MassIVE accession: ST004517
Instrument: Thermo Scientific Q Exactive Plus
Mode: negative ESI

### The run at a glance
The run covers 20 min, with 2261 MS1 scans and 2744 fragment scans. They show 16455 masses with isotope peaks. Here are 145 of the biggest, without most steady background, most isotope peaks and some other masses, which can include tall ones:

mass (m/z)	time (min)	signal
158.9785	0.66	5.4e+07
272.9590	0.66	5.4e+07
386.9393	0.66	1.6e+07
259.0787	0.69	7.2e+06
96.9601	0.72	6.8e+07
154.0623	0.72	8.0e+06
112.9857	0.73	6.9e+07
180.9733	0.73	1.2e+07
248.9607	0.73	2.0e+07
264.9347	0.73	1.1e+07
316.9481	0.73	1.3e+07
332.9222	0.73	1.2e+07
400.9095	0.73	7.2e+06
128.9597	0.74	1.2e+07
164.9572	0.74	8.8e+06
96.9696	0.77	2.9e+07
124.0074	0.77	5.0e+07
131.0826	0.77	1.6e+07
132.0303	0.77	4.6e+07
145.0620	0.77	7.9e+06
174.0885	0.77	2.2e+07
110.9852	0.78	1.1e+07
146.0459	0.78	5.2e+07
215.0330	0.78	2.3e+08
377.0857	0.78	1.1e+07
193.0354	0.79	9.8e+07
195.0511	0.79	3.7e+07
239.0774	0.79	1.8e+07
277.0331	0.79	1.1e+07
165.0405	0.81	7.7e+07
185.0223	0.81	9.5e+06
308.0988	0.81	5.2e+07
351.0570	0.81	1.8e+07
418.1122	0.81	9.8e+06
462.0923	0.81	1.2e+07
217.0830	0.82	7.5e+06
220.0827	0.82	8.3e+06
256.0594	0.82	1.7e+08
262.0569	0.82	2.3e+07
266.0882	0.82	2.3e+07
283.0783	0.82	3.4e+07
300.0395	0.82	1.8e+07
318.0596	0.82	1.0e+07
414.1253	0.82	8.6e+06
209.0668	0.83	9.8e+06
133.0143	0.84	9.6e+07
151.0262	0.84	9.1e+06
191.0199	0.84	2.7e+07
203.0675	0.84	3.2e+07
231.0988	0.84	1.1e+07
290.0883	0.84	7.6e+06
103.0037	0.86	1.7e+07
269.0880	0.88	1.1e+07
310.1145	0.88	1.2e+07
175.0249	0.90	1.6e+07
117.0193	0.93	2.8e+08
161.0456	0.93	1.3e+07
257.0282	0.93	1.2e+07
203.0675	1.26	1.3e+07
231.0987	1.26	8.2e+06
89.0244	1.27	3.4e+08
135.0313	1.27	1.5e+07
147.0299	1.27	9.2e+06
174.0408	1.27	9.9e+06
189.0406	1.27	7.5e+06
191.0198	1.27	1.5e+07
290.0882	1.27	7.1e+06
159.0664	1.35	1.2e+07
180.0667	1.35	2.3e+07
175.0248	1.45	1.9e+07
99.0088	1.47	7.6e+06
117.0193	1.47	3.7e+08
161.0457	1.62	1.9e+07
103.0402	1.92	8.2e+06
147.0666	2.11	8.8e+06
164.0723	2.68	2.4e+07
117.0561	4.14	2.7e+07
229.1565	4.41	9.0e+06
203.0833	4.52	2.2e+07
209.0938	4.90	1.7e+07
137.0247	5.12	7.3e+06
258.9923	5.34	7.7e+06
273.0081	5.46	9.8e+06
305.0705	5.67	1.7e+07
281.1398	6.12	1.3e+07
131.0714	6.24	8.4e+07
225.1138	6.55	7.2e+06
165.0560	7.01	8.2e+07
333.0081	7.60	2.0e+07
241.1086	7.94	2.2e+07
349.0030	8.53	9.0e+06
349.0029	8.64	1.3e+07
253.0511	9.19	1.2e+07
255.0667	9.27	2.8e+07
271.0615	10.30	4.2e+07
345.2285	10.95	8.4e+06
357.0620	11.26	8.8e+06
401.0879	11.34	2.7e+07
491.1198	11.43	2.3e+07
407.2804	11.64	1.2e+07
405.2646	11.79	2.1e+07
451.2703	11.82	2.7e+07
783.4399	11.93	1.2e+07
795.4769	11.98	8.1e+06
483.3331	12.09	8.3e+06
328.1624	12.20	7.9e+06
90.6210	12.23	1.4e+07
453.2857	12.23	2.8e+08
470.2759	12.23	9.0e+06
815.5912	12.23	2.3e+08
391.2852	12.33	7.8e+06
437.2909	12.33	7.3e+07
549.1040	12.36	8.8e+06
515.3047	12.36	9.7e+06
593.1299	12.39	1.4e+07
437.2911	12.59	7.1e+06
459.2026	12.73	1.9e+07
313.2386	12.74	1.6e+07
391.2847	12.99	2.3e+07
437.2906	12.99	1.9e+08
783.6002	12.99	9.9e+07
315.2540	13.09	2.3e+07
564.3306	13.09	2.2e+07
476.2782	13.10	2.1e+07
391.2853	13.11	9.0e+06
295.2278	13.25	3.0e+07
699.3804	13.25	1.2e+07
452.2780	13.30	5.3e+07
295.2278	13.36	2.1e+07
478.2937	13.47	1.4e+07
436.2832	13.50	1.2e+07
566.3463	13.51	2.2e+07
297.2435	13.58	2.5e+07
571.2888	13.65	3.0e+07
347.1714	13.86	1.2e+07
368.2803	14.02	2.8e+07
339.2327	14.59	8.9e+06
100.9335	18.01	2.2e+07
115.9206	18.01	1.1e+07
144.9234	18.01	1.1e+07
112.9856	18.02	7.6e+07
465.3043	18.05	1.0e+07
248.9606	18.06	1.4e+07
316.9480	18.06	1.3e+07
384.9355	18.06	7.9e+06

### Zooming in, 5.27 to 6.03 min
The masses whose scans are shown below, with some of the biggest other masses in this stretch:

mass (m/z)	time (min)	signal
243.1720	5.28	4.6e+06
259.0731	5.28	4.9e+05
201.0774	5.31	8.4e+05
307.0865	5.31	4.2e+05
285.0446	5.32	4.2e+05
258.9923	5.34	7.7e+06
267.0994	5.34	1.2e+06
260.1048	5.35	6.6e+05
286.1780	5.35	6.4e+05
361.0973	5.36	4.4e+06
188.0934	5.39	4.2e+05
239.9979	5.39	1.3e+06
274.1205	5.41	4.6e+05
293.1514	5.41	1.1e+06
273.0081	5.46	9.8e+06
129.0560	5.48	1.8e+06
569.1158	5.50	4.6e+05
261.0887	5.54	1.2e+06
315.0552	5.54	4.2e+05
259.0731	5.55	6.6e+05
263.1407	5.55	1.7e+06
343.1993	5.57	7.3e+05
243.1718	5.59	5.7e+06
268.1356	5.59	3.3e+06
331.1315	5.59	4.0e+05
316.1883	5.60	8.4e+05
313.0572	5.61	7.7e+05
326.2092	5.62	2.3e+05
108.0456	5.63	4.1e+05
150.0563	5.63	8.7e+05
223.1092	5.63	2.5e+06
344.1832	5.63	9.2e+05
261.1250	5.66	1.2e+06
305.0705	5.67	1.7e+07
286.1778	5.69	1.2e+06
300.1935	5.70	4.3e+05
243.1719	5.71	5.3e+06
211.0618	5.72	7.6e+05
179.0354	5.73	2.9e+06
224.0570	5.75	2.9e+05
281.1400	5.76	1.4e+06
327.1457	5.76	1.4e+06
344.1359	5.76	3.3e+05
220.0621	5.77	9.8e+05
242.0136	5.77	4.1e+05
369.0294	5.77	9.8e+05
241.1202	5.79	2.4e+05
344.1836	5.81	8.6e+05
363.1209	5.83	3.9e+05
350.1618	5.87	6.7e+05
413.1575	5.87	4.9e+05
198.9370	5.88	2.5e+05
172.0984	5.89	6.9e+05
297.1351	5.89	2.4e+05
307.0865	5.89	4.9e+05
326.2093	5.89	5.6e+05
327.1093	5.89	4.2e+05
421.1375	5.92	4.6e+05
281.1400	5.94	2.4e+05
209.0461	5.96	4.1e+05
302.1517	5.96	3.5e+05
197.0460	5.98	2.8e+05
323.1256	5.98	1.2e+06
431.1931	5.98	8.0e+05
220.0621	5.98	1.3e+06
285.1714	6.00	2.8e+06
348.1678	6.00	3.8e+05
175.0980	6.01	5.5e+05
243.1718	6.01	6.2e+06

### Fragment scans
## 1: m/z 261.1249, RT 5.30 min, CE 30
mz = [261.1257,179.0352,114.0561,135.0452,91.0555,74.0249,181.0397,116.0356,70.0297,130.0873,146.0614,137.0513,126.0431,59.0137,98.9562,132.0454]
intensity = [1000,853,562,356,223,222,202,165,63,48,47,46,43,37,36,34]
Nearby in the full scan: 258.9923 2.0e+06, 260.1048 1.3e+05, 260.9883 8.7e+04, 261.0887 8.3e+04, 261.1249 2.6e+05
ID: Best ion formula, uncertain: C14H17N2O3-.
Annotated peaks:
- 59.0137 C2H3O2-
- 70.0297 C3H4NO-
- 74.0249 C2H4NO2-
- 91.0555 C7H7-
- 114.0561 C5H8NO2-
- 116.0356 C4H6NO3-
- 130.0873 C6H12NO2-
- 132.0454 C8H6NO-
- 135.0452 C8H7O2-
- 146.0614 C9H8NO-
- 261.1257 precursor

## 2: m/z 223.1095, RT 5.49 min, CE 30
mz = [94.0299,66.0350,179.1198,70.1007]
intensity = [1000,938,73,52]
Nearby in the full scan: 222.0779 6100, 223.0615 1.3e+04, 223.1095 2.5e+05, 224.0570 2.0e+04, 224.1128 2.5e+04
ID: Likely formula C11H16N2O3 ([M-H]-, ion C11H15N2O3-).
Annotated peaks:
- 66.0350 C4H4N-
- 94.0299 C5H4NO-
- 179.1198 C10H15N2O- (loss of CO2)
Possible structures for C11H16N2O3 [M-H]- (probability):
- 2-amino-6-(2-formylpyrrol-1-yl)hexanoic acid, NC(CCCCn1cccc1C=O)C(=O)O, p=11%
- other, p=89%

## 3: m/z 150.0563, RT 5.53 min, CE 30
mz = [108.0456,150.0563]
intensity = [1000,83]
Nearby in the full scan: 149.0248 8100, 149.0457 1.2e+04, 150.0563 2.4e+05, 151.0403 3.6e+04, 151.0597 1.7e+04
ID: Likely formula C8H9NO2 ([M-H]-, ion C8H8NO2-).
Annotated peaks:
- 108.0456 C6H6NO- (loss of C2H2O)
- 150.0563 precursor
Possible structures for C8H9NO2 [M-H]- (probability):
- 2-Acetamidophenol, CC(=O)Nc1ccccc1O, p=11%
- other, p=89%

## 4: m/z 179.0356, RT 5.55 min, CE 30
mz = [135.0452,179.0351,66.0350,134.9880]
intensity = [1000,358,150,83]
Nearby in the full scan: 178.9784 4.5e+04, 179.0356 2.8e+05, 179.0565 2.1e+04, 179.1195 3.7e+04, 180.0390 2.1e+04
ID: Likely formula C9H8O4 ([M-H]-, ion C9H7O4-).
Annotated peaks:
- 135.0452 C8H7O2- (loss of CO2)
- 179.0351 precursor

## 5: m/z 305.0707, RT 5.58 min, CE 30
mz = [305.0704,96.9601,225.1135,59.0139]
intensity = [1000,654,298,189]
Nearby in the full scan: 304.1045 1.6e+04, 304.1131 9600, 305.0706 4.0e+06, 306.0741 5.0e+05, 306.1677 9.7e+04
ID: Likely formula C12H18O7S ([M-H]-, ion C12H17O7S-).
Annotated peaks:
- 59.0139 C2H3O2-
- 96.9601 HO4S-
- 225.1135 C12H17O4- (loss of SO3)
- 305.0704 precursor

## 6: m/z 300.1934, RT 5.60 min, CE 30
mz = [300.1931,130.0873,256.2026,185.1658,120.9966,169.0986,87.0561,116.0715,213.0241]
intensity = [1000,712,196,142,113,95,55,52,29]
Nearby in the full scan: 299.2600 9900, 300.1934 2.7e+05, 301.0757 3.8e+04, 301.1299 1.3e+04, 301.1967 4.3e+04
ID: Likely formula C14H27N3O4 ([M-H]-, ion C14H26N3O4-).
Annotated peaks:
- 87.0561 C3H7N2O-
- 116.0715 C5H10NO2-
- 130.0873 C6H12NO2-
- 169.0986 C8H13N2O2-
- 185.1658 C10H21N2O-
- 256.2026 C13H26N3O2- (loss of CO2)
- 300.1931 precursor
Possible structures for C14H27N3O4 [M-H]- (probability):
- Ala-Val-Leu, CC(C)CC(NC(=O)C(NC(=O)C(C)N)C(C)C)C(=O)O, p=23%
- Ala-Val-Ile, CCC(C)C(NC(=O)C(NC(=O)C(C)N)C(C)C)C(=O)O, p=17%
- other, p=60%

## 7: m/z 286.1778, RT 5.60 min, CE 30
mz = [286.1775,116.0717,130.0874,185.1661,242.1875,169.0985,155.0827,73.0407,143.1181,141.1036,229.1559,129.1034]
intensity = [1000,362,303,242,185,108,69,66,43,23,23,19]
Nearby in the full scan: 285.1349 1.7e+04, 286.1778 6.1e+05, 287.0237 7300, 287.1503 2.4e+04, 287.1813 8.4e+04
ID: Ion formula C13H24N3O4-; adduct and structure open.
Annotated peaks:
- 73.0407 C2H5N2O-
- 116.0717 C5H10NO2-
- 129.1034 C6H13N2O-
- 130.0874 C6H12NO2-
- 141.1036 C7H13N2O-
- 143.1181 C7H15N2O-
- 155.0827 C7H11N2O2-
- 169.0985 C8H13N2O2-
- 185.1661 C10H21N2O-
- 229.1559 C11H21N2O3- (loss of C2H3NO)
- 242.1875 C12H24N3O2- (loss of CO2)
- 286.1775 precursor

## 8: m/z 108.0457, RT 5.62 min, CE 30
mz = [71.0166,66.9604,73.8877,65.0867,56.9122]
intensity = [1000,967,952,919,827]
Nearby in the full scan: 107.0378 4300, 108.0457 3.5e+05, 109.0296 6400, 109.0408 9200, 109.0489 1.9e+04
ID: Comes out with scan 3, whose fragments include this mass, so it may be a piece formed before the scan. Without that clue: Ion formula C6H6NO-; adduct and structure open. Much of the strong signal is not assigned to this ion.

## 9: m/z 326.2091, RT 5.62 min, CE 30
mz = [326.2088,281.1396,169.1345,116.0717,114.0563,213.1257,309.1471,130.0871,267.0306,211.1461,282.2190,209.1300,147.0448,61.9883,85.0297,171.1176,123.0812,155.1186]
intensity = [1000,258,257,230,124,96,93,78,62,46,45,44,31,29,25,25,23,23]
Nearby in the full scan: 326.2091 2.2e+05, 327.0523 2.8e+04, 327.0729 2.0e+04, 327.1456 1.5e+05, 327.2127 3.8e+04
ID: Best ion formula, uncertain: C16H28N3O4-.
Annotated peaks:
- 85.0297 C4H5O2-
- 114.0563 C5H8NO2-
- 116.0717 C5H10NO2-
- 123.0812 C8H11O-
- 130.0871 C6H12NO2-
- 147.0448 C9H7O2-
- 155.1186 C8H15N2O-
- 169.1345 C9H17N2O-
- 171.1176 C13H15-
- 209.1300 C11H17N2O2-
- 211.1461 C11H19N2O2-
- 213.1257 C10H17N2O3-
- 282.2190 C15H28N3O2- (loss of CO2)
- 326.2088 precursor

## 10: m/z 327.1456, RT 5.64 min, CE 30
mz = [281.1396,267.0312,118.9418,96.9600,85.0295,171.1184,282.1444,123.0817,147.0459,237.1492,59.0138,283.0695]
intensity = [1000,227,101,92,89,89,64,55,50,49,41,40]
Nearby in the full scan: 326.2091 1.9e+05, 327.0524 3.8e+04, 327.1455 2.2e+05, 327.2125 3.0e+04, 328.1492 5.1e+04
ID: Best ion formula, uncertain: C16H23O7-.
Annotated peaks:
- 59.0138 C2H3O2-
- 85.0295 C4H5O2-
- 123.0817 C8H11O-
- 147.0459 C9H7O2-
- 171.1184 C13H15-
- 237.1492 C14H21O3- (loss of C2H2O4)
- 281.1396 C15H21O5- (loss of CH2O2)

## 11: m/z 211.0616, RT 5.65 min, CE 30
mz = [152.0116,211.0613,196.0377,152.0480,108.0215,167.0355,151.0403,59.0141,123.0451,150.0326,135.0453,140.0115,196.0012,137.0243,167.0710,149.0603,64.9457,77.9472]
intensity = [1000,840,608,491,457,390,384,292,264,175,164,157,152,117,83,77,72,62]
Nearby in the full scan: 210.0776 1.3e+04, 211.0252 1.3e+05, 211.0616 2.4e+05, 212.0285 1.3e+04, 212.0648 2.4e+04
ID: Ion formula C10H11O5-; adduct and structure open. Likely class: Benzene and substituted derivatives.
Annotated peaks:
- 59.0141 C2H3O2-
- 108.0215 C6H4O2-•
- 123.0451 C7H7O2- (loss of C3H4O3)
- 135.0453 C8H7O2- (loss of C2H4O3)
- 137.0243 C7H5O3- (loss of C3H6O2)
- 140.0115 C6H4O4-•
- 149.0603 C9H9O2- (loss of CH2O3)
- 150.0326 C8H6O3-•
- 151.0403 C8H7O3- (loss of C2H4O2)
- 152.0116 C7H4O4-•
- 152.0480 C8H8O3-•
- 167.0355 C8H7O4- (loss of C2H4O)
- 167.0710 C9H11O3- (loss of CO2)
- 196.0377 C9H8O5-•
- 211.0613 precursor

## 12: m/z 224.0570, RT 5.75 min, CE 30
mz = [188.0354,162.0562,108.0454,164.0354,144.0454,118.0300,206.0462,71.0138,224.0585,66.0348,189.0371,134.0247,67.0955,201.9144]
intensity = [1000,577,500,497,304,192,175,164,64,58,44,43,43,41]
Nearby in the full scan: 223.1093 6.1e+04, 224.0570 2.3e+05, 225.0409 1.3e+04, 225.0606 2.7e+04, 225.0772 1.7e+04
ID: Ion formula C10H10NO5-; adduct and structure open.
Annotated peaks:
- 66.0348 C4H4N-
- 71.0138 C3H3O2-
- 108.0454 C6H6NO-
- 118.0300 C7H4NO-
- 134.0247 C7H4NO2- (loss of C3H6O3)
- 144.0454 C9H6NO- (loss of CH4O4)
- 162.0562 C9H8NO2- (loss of CH2O3)
- 164.0354 C8H6NO3- (loss of C2H4O2)
- 188.0354 C10H6NO3- (loss of 2 H2O)
- 206.0462 C10H8NO4- (loss of H2O)
- 224.0585 precursor

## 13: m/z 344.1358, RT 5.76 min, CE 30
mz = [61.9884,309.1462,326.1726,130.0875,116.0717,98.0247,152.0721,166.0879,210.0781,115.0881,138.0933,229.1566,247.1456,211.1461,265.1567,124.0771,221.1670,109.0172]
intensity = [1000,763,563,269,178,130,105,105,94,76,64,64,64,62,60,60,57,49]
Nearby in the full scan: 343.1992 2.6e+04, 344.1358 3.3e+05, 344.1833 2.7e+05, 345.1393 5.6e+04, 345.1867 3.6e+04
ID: Elutes with scan 10, and together they fit one molecule, C15H22O5, as [M+HCOO]- there and [M+NO3]- here. Without that clue: Not annotated.

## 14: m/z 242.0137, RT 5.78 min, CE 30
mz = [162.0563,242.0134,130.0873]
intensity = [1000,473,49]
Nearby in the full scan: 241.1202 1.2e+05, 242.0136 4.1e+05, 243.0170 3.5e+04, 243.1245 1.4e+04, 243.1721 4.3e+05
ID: Tentative formulas, best first: C9H8NO5S- 0.85. Top candidate: [M-H]- of C9H9NO5S. Mass differences fit SO3 to 162.0563.

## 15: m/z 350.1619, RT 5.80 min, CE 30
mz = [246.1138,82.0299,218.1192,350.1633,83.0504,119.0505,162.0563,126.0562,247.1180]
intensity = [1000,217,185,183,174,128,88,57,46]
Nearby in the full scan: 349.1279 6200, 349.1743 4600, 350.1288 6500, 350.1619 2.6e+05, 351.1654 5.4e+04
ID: Best ion formula, uncertain: C18H24NO6-.
Annotated peaks:
- 82.0299 C4H4NO-
- 83.0504 C5H7O-
- 119.0505 C8H7O-
- 126.0562 C6H8NO2-
- 162.0563 C9H8NO2-
- 218.1192 C13H16NO2-
- 246.1138 C14H16NO3-
- 350.1633 precursor

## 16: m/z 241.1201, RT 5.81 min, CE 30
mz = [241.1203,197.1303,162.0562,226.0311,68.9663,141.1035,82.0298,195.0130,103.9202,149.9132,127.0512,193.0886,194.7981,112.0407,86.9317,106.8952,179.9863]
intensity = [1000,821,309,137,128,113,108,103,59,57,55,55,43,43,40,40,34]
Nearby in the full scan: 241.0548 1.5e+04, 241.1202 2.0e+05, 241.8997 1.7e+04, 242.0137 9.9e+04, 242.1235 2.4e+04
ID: Likely formula C11H18N2O4 ([M-H]-, ion C11H17N2O4-). Likely class: Carboxylic acids and derivatives. A better scan would help confirm this.
Annotated peaks:
- 82.0298 C4H4NO-
- 112.0407 C5H6NO2-
- 127.0512 C5H7N2O2-
- 141.1035 C7H13N2O-
- 162.0562 C9H8NO2-
- 197.1303 C10H17N2O2- (loss of CO2)
- 241.1203 precursor
Possible structures for C11H18N2O4 [M-H]- (probability):
- CCC=CCC(=O)NC(CCC(N)=O)C(=O)O (in silico), p=11%
- other, p=89%

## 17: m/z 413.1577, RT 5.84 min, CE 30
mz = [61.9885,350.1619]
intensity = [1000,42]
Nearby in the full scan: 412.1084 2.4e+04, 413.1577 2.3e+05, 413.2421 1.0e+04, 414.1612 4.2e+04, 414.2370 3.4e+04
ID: Tentative formulas, best first: C18H25N2O9- 0.77.

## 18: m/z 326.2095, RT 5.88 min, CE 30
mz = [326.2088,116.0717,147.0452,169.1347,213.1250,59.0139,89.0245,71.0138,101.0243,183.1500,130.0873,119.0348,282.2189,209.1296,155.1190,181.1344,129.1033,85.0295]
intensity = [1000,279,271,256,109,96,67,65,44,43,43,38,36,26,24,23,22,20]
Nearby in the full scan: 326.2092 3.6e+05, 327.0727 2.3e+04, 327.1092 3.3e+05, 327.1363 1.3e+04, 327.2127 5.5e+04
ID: Tentatively Ile-Pro-Val, CCC(C)C(N)C(=O)N1CCCC1C(=O)NC(C(=O)O)C(C)C or a related isomer (C16H29N3O4, [M-H]-).
Annotated peaks:
- 59.0139 C2H3O2-
- 71.0138 C3H3O2-
- 85.0295 C4H5O2-
- 89.0245 C3H5O3-
- 101.0243 C4H5O3-
- 116.0717 C5H10NO2-
- 119.0348 C4H7O4-
- 129.1033 C6H13N2O-
- 130.0873 C6H12NO2-
- 147.0452 C9H7O2-
- 155.1190 C8H15N2O-
- 169.1347 C9H17N2O-
- 181.1344 C10H17N2O-
- 183.1500 C10H19N2O-
- 209.1296 C11H17N2O2-
- 213.1250 C10H17N2O3-
- 282.2189 C15H28N3O2- (loss of CO2)
- 326.2088 precursor
Possible structures for C16H29N3O4 [M-H]- (probability):
- Ile-Pro-Val, CCC(C)C(N)C(=O)N1CCCC1C(=O)NC(C(=O)O)C(C)C, p=34%
- Leu-Pro-Val, CC(C)CC(N)C(=O)N1CCCC1C(=O)NC(C(=O)O)C(C)C, p=7%
- CCCC(NC(=O)C1CCCN1C(=O)C(N)C(C)CC)C(=O)O (in silico), p=5%
- other, p=54%

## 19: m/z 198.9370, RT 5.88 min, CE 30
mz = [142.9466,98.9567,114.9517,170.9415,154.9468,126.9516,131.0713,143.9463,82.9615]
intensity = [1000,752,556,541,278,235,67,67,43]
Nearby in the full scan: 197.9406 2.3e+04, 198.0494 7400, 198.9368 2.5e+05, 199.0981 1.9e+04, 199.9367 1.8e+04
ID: Reads as inorganic or metal-containing ion.

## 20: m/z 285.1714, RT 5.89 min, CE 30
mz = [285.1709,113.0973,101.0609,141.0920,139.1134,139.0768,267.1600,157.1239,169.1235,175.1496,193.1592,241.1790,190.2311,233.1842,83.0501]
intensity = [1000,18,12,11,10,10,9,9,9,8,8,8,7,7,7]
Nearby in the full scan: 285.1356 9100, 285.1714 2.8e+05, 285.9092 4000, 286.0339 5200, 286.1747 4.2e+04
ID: Likely formula C15H26O5 ([M-H]-, ion C15H25O5-).
Annotated peaks:
- 83.0501 C5H7O-
- 101.0609 C5H9O2-
- 113.0973 C7H13O-
- 139.0768 C8H11O2-
- 139.1134 C9H15O-
- 141.0920 C8H13O2-
- 157.1239 C9H17O2-
- 169.1235 C10H17O2-
- 175.1496 C13H19-
- 193.1592 C13H21O- (loss of C2H4O4)
- 267.1600 C15H23O4- (loss of H2O)
- 285.1709 precursor

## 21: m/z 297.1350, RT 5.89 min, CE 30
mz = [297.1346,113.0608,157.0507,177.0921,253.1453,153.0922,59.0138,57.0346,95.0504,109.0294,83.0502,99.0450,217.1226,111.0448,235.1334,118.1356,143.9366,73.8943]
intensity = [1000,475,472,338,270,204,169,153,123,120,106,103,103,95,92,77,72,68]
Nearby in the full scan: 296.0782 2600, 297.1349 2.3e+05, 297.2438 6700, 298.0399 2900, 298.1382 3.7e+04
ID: Likely formula C15H22O6 ([M-H]-, ion C15H21O6-).
Annotated peaks:
- 57.0346 C3H5O-
- 59.0138 C2H3O2-
- 83.0502 C5H7O-
- 95.0504 C6H7O-
- 99.0450 C5H7O2-
- 109.0294 C6H5O2-
- 111.0448 C6H7O2-
- 113.0608 C6H9O2-
- 153.0922 C9H13O2-
- 157.0507 C7H9O4-
- 177.0921 C11H13O2-
- 217.1226 C14H17O2- (loss of CH4O4)
- 235.1334 C14H19O3- (loss of CH2O3)
- 253.1453 C14H21O4- (loss of CO2)
- 297.1346 precursor

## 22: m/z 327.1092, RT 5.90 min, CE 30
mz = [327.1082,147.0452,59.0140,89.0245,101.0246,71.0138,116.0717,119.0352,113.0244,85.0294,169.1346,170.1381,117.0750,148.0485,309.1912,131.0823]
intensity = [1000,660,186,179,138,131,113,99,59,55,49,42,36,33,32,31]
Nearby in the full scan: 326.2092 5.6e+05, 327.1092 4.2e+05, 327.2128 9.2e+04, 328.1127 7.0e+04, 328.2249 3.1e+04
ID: Likely formula C15H20O8 ([M-H]-, ion C15H19O8-).
Annotated peaks:
- 59.0140 C2H3O2-
- 71.0138 C3H3O2-
- 85.0294 C4H5O2-
- 89.0245 C3H5O3-
- 101.0246 C4H5O3-
- 113.0244 C5H5O3-
- 119.0352 C4H7O4-
- 147.0452 C9H7O2-
- 327.1082 precursor
Possible structures for C15H20O8 [M-H]- (probability):
- O=C(O)C(Cc1ccccc1)OC1OC(CO)C(O)C(O)C1O (in silico), p=22%
- other, p=78%

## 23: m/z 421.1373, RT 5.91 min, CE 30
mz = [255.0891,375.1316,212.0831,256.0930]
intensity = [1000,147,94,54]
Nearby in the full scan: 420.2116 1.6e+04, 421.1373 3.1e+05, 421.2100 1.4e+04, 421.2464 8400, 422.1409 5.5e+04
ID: Ion formula C18H21N4O8-; adduct and structure open. Likely class: Pteridines and derivatives.
Annotated peaks:
- 212.0831 C12H10N3O-
- 255.0891 C13H11N4O2-
- 375.1316 C17H19N4O6- (loss of CH2O2)

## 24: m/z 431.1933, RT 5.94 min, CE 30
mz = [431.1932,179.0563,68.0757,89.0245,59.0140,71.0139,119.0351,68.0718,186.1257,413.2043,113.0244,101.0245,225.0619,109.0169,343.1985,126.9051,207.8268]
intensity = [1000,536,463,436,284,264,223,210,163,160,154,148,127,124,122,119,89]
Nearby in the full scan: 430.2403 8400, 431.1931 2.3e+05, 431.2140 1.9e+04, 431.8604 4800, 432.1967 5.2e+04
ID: Likely formula C20H32O10 ([M-H]-, ion C20H31O10-).
Annotated peaks:
- 59.0140 C2H3O2-
- 71.0139 C3H3O2-
- 89.0245 C3H5O3-
- 101.0245 C4H5O3-
- 113.0244 C5H5O3-
- 119.0351 C4H7O4-
- 179.0563 C6H11O6-
- 225.0619 C7H13O8-
- 431.1932 precursor
Possible structures for C19H30O8 [M+HCOO]- (probability):
- Citroside A, CC(=O)C=C=C1C(C)(C)CC(O)CC1(C)OC1OC(CO)C(O)C(O)C1O, p=13%
- Macarangioside D, CC(C=CC1C(CO)=CC(=O)CC1(C)C)OC1OC(CO)C(O)C(O)C1O, p=9%
- CC1=CC(=O)CC(C)(C)C1C=CC(CO)OC1OC(CO)C(O)C(O)C1O, p=5%
- other, p=73%

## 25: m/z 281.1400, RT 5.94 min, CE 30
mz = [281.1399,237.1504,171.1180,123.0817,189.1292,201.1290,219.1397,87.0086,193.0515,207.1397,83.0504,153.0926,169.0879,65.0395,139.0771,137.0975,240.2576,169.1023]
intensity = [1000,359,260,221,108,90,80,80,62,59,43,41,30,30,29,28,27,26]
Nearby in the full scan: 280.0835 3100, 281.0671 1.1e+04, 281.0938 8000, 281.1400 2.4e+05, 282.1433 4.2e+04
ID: Likely formula C15H22O5 ([M-H]-, ion C15H21O5-). Likely class: Prenol lipids.
Annotated peaks:
- 65.0395 C5H5-
- 83.0504 C5H7O-
- 87.0086 C3H3O3-
- 123.0817 C8H11O-
- 137.0975 C9H13O-
- 139.0771 C8H11O2-
- 153.0926 C9H13O2-
- 169.0879 C9H13O3-
- 169.1023 C13H13-
- 171.1180 C13H15-
- 189.1292 C13H17O- (loss of C2H4O4)
- 193.0515 C10H9O4- (loss of C5H12O)
- 201.1290 C14H17O- (loss of CH4O4)
- 207.1397 C13H19O2- (loss of C2H2O3)
- 219.1397 C14H19O2- (loss of CH2O3)
- 237.1504 C14H21O3- (loss of CO2)
- 281.1399 precursor
Possible structures for C15H22O5 [M-H]- (probability):
- CC(C=CC1(O)C2(C)COC1(C)CC(O)C2)=CC(=O)O, p=48%
- other, p=52%

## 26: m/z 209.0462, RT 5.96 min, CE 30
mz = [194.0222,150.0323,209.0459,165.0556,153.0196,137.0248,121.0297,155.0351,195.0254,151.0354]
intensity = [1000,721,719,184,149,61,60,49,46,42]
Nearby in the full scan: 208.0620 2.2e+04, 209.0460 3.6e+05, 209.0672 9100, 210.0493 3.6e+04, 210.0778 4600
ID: Tentatively Hydroxyferulic acid, COc1cc(C=CC(=O)O)cc(O)c1O or a related isomer (C10H10O5, [M-H]-).
Annotated peaks:
- 121.0297 C7H5O2- (loss of C3H4O3)
- 137.0248 C7H5O3- (loss of C3H4O2)
- 150.0323 C8H6O3-•
- 153.0196 C7H5O4- (loss of C3H4O)
- 155.0351 C7H7O4- (loss of C3H2O)
- 165.0556 C9H9O3- (loss of CO2)
- 194.0222 C9H6O5-•
- 209.0459 precursor
Possible structures for C10H10O5 [M-H]- (probability):
- Hydroxyferulic acid, COc1cc(C=CC(=O)O)cc(O)c1O, p=46%
- 2-(3,4-dihydroxy-5-methoxyphenyl)prop-2-enoic acid, C=C(C(=O)O)c1cc(O)c(O)c(OC)c1, p=6%
- 2,4-dihydroxy-5-methoxy-cinnamic acid, COc1cc(C=CC(=O)O)c(O)cc1O, p=4%
- 3-acetyl-4-hydroxy-5-methoxybenzoic acid, COc1cc(C(=O)O)cc(C(C)=O)c1O, p=4%
- other, p=40%

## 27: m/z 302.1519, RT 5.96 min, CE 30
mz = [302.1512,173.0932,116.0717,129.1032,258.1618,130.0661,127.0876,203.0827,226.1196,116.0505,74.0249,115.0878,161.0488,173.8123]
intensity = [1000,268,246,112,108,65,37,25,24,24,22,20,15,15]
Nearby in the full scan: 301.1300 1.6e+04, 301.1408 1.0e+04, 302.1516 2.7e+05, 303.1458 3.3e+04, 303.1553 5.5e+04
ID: [M-H]- of C16H21N3O3; probably tryptophylvaline, CC(C)C(NC(=O)C(N)Cc1c[nH]c2ccccc12)C(=O)O or a near isomer. Likely class: Carboxylic acids and derivatives.
Annotated peaks:
- 74.0249 C2H4NO2-
- 115.0878 C5H11N2O-
- 116.0505 C8H6N-
- 116.0717 C5H10NO2-
- 127.0876 C6H11N2O-
- 129.1032 C6H13N2O-
- 130.0661 C9H8N-
- 173.0932 C7H13N2O3-
- 203.0827 C11H11N2O2- (loss of C5H9NO)
- 226.1196 C10H16N3O3- (loss of C6H4)
- 258.1618 C15H20N3O- (loss of CO2)
- 302.1512 precursor

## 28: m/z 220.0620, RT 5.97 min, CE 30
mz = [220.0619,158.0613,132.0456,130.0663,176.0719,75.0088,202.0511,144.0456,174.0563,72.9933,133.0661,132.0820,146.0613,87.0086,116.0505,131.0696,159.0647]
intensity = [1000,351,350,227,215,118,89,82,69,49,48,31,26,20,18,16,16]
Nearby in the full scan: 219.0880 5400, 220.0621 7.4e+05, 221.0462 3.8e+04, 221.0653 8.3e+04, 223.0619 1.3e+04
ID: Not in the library, but it fragments like Indolelactic acid (O=C(O)C(O)Cc1c[nH]c2ccccc12) offset by +15.9949 = +O. (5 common, 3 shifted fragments) Likely C11H11NO4, observed as [M-H]-. The link is tentative.
Annotated peaks:
- 72.9933 C2HO3-
- 75.0088 C2H3O3-
- 116.0505 C8H6N-
- 130.0663 C9H8N- (loss of C2H2O4)
- 132.0456 C8H6NO- (loss of C3H4O3)
- 144.0456 C9H6NO- (loss of C2H4O3)
- 146.0613 C9H8NO- (loss of C2H2O3)
- 158.0613 C10H8NO- (loss of CH2O3)
- 174.0563 C10H8NO2- (loss of CH2O2)
- 202.0511 C11H8NO3- (loss of H2O)
- 220.0619 precursor

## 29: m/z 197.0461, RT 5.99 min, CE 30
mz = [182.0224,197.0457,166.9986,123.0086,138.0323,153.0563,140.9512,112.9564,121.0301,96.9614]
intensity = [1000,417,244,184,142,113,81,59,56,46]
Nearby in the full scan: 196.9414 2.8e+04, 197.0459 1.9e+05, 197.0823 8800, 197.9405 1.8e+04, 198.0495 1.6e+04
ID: [M-H]-, C9H10O5, COc1cc(C(=O)O)cc(OC)c1O, Syringic acid [level 2]. (Benzenoids > Benzene and substituted derivatives).
Annotated peaks:
- 121.0301 C7H5O2- (loss of C2H4O3)
- 138.0323 C7H6O3-•
- 153.0563 C8H9O3- (loss of CO2)
- 182.0224 C8H6O5-•
- 197.0457 precursor

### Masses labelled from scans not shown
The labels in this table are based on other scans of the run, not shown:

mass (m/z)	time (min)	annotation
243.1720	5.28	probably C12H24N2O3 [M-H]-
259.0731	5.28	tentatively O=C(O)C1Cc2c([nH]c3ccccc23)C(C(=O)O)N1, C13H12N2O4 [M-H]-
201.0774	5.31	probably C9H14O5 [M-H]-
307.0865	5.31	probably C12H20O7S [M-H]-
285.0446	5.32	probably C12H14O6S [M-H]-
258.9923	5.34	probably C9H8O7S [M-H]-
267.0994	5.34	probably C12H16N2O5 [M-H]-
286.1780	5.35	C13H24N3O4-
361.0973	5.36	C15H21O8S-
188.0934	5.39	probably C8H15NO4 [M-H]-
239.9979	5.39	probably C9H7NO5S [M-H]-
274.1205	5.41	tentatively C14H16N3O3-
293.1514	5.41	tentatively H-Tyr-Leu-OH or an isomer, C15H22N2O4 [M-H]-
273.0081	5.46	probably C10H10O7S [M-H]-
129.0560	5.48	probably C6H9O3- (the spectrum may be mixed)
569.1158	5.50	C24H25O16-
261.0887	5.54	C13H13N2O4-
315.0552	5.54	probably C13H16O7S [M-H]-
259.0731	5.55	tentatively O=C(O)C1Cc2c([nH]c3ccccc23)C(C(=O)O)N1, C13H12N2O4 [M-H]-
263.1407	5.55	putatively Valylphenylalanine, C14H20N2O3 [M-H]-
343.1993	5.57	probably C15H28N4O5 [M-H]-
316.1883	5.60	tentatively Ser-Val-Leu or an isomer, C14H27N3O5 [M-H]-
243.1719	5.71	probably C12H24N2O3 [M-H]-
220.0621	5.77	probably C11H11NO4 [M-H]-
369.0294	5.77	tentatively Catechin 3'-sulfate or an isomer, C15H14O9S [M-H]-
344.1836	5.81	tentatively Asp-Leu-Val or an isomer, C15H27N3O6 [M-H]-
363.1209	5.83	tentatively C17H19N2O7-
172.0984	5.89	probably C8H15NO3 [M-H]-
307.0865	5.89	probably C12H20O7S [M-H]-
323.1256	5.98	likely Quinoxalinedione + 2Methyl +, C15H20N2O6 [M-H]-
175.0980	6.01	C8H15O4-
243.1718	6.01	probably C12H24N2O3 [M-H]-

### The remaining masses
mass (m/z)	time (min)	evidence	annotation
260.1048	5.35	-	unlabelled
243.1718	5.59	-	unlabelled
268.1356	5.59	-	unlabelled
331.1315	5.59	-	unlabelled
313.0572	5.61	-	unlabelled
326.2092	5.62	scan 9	tentatively C16H28N3O4-
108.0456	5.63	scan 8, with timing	C6H6NO-, probably an in-source fragment of the molecule that gives 150.0563 (C8H9NO2)
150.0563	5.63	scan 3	probably C8H9NO2 [M-H]-
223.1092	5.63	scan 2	probably C11H16N2O3 [M-H]-
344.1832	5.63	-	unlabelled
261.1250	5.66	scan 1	tentatively C14H17N2O3-
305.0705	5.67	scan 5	probably C12H18O7S [M-H]-
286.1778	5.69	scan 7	C13H24N3O4-
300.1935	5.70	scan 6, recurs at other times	probably C14H27N3O4 [M-H]- (perhaps background, or a peak's tail)
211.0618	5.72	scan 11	C10H11O5-
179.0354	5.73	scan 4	probably C9H8O4 [M-H]-
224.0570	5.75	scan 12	C10H10NO5-
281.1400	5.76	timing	probably [M-H]- of the molecule that gives 327.1457 (tentatively C15H22O5)
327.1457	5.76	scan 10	tentatively C16H23O7-, which with 281.1400 and 344.1359 fits [M+HCOO]- of C15H22O5
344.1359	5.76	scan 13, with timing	probably [M+NO3]- of the molecule that gives 327.1457 (tentatively C15H22O5)
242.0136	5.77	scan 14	unlabelled
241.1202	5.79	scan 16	probably C11H18N2O4 [M-H]-
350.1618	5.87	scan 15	tentatively C18H24NO6-
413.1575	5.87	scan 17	unlabelled
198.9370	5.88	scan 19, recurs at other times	probably an inorganic or metal-containing ion (perhaps background, or a peak's tail)
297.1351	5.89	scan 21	probably C15H22O6 [M-H]-
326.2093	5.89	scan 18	tentatively Ile-Pro-Val or an isomer, C16H29N3O4 [M-H]-
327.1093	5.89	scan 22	probably C15H20O8 [M-H]-
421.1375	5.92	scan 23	C18H21N4O8-
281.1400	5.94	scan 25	probably C15H22O5 [M-H]-
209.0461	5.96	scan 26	tentatively Hydroxyferulic acid or an isomer, C10H10O5 [M-H]-
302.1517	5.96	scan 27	likely tryptophylvaline or an isomer, C16H21N3O3 [M-H]-
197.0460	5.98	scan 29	putatively Syringic acid, C9H10O5 [M-H]-
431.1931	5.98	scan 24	probably C20H32O10 [M-H]-
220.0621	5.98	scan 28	probably C11H11NO4 [M-H]-
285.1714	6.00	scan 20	probably C15H26O5 [M-H]-
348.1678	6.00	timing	probably [M+NO3]- of the molecule that gives 285.1714 (C15H26O5)

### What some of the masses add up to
- At 5.63 min, 2 masses probably come from one molecule, C8H9NO2: 150.0563 [M-H]- and 108.0456 fragment.
- At 5.76 min, 3 masses probably come from one molecule, C15H22O5: 327.1457 [M+HCOO]-, 281.1400 [M-H]- and 344.1359 [M+NO3]-.
- At 6.00 min, 2 masses probably come from one molecule, C15H26O5: 285.1714 [M-H]- and 348.1678 [M+NO3]-.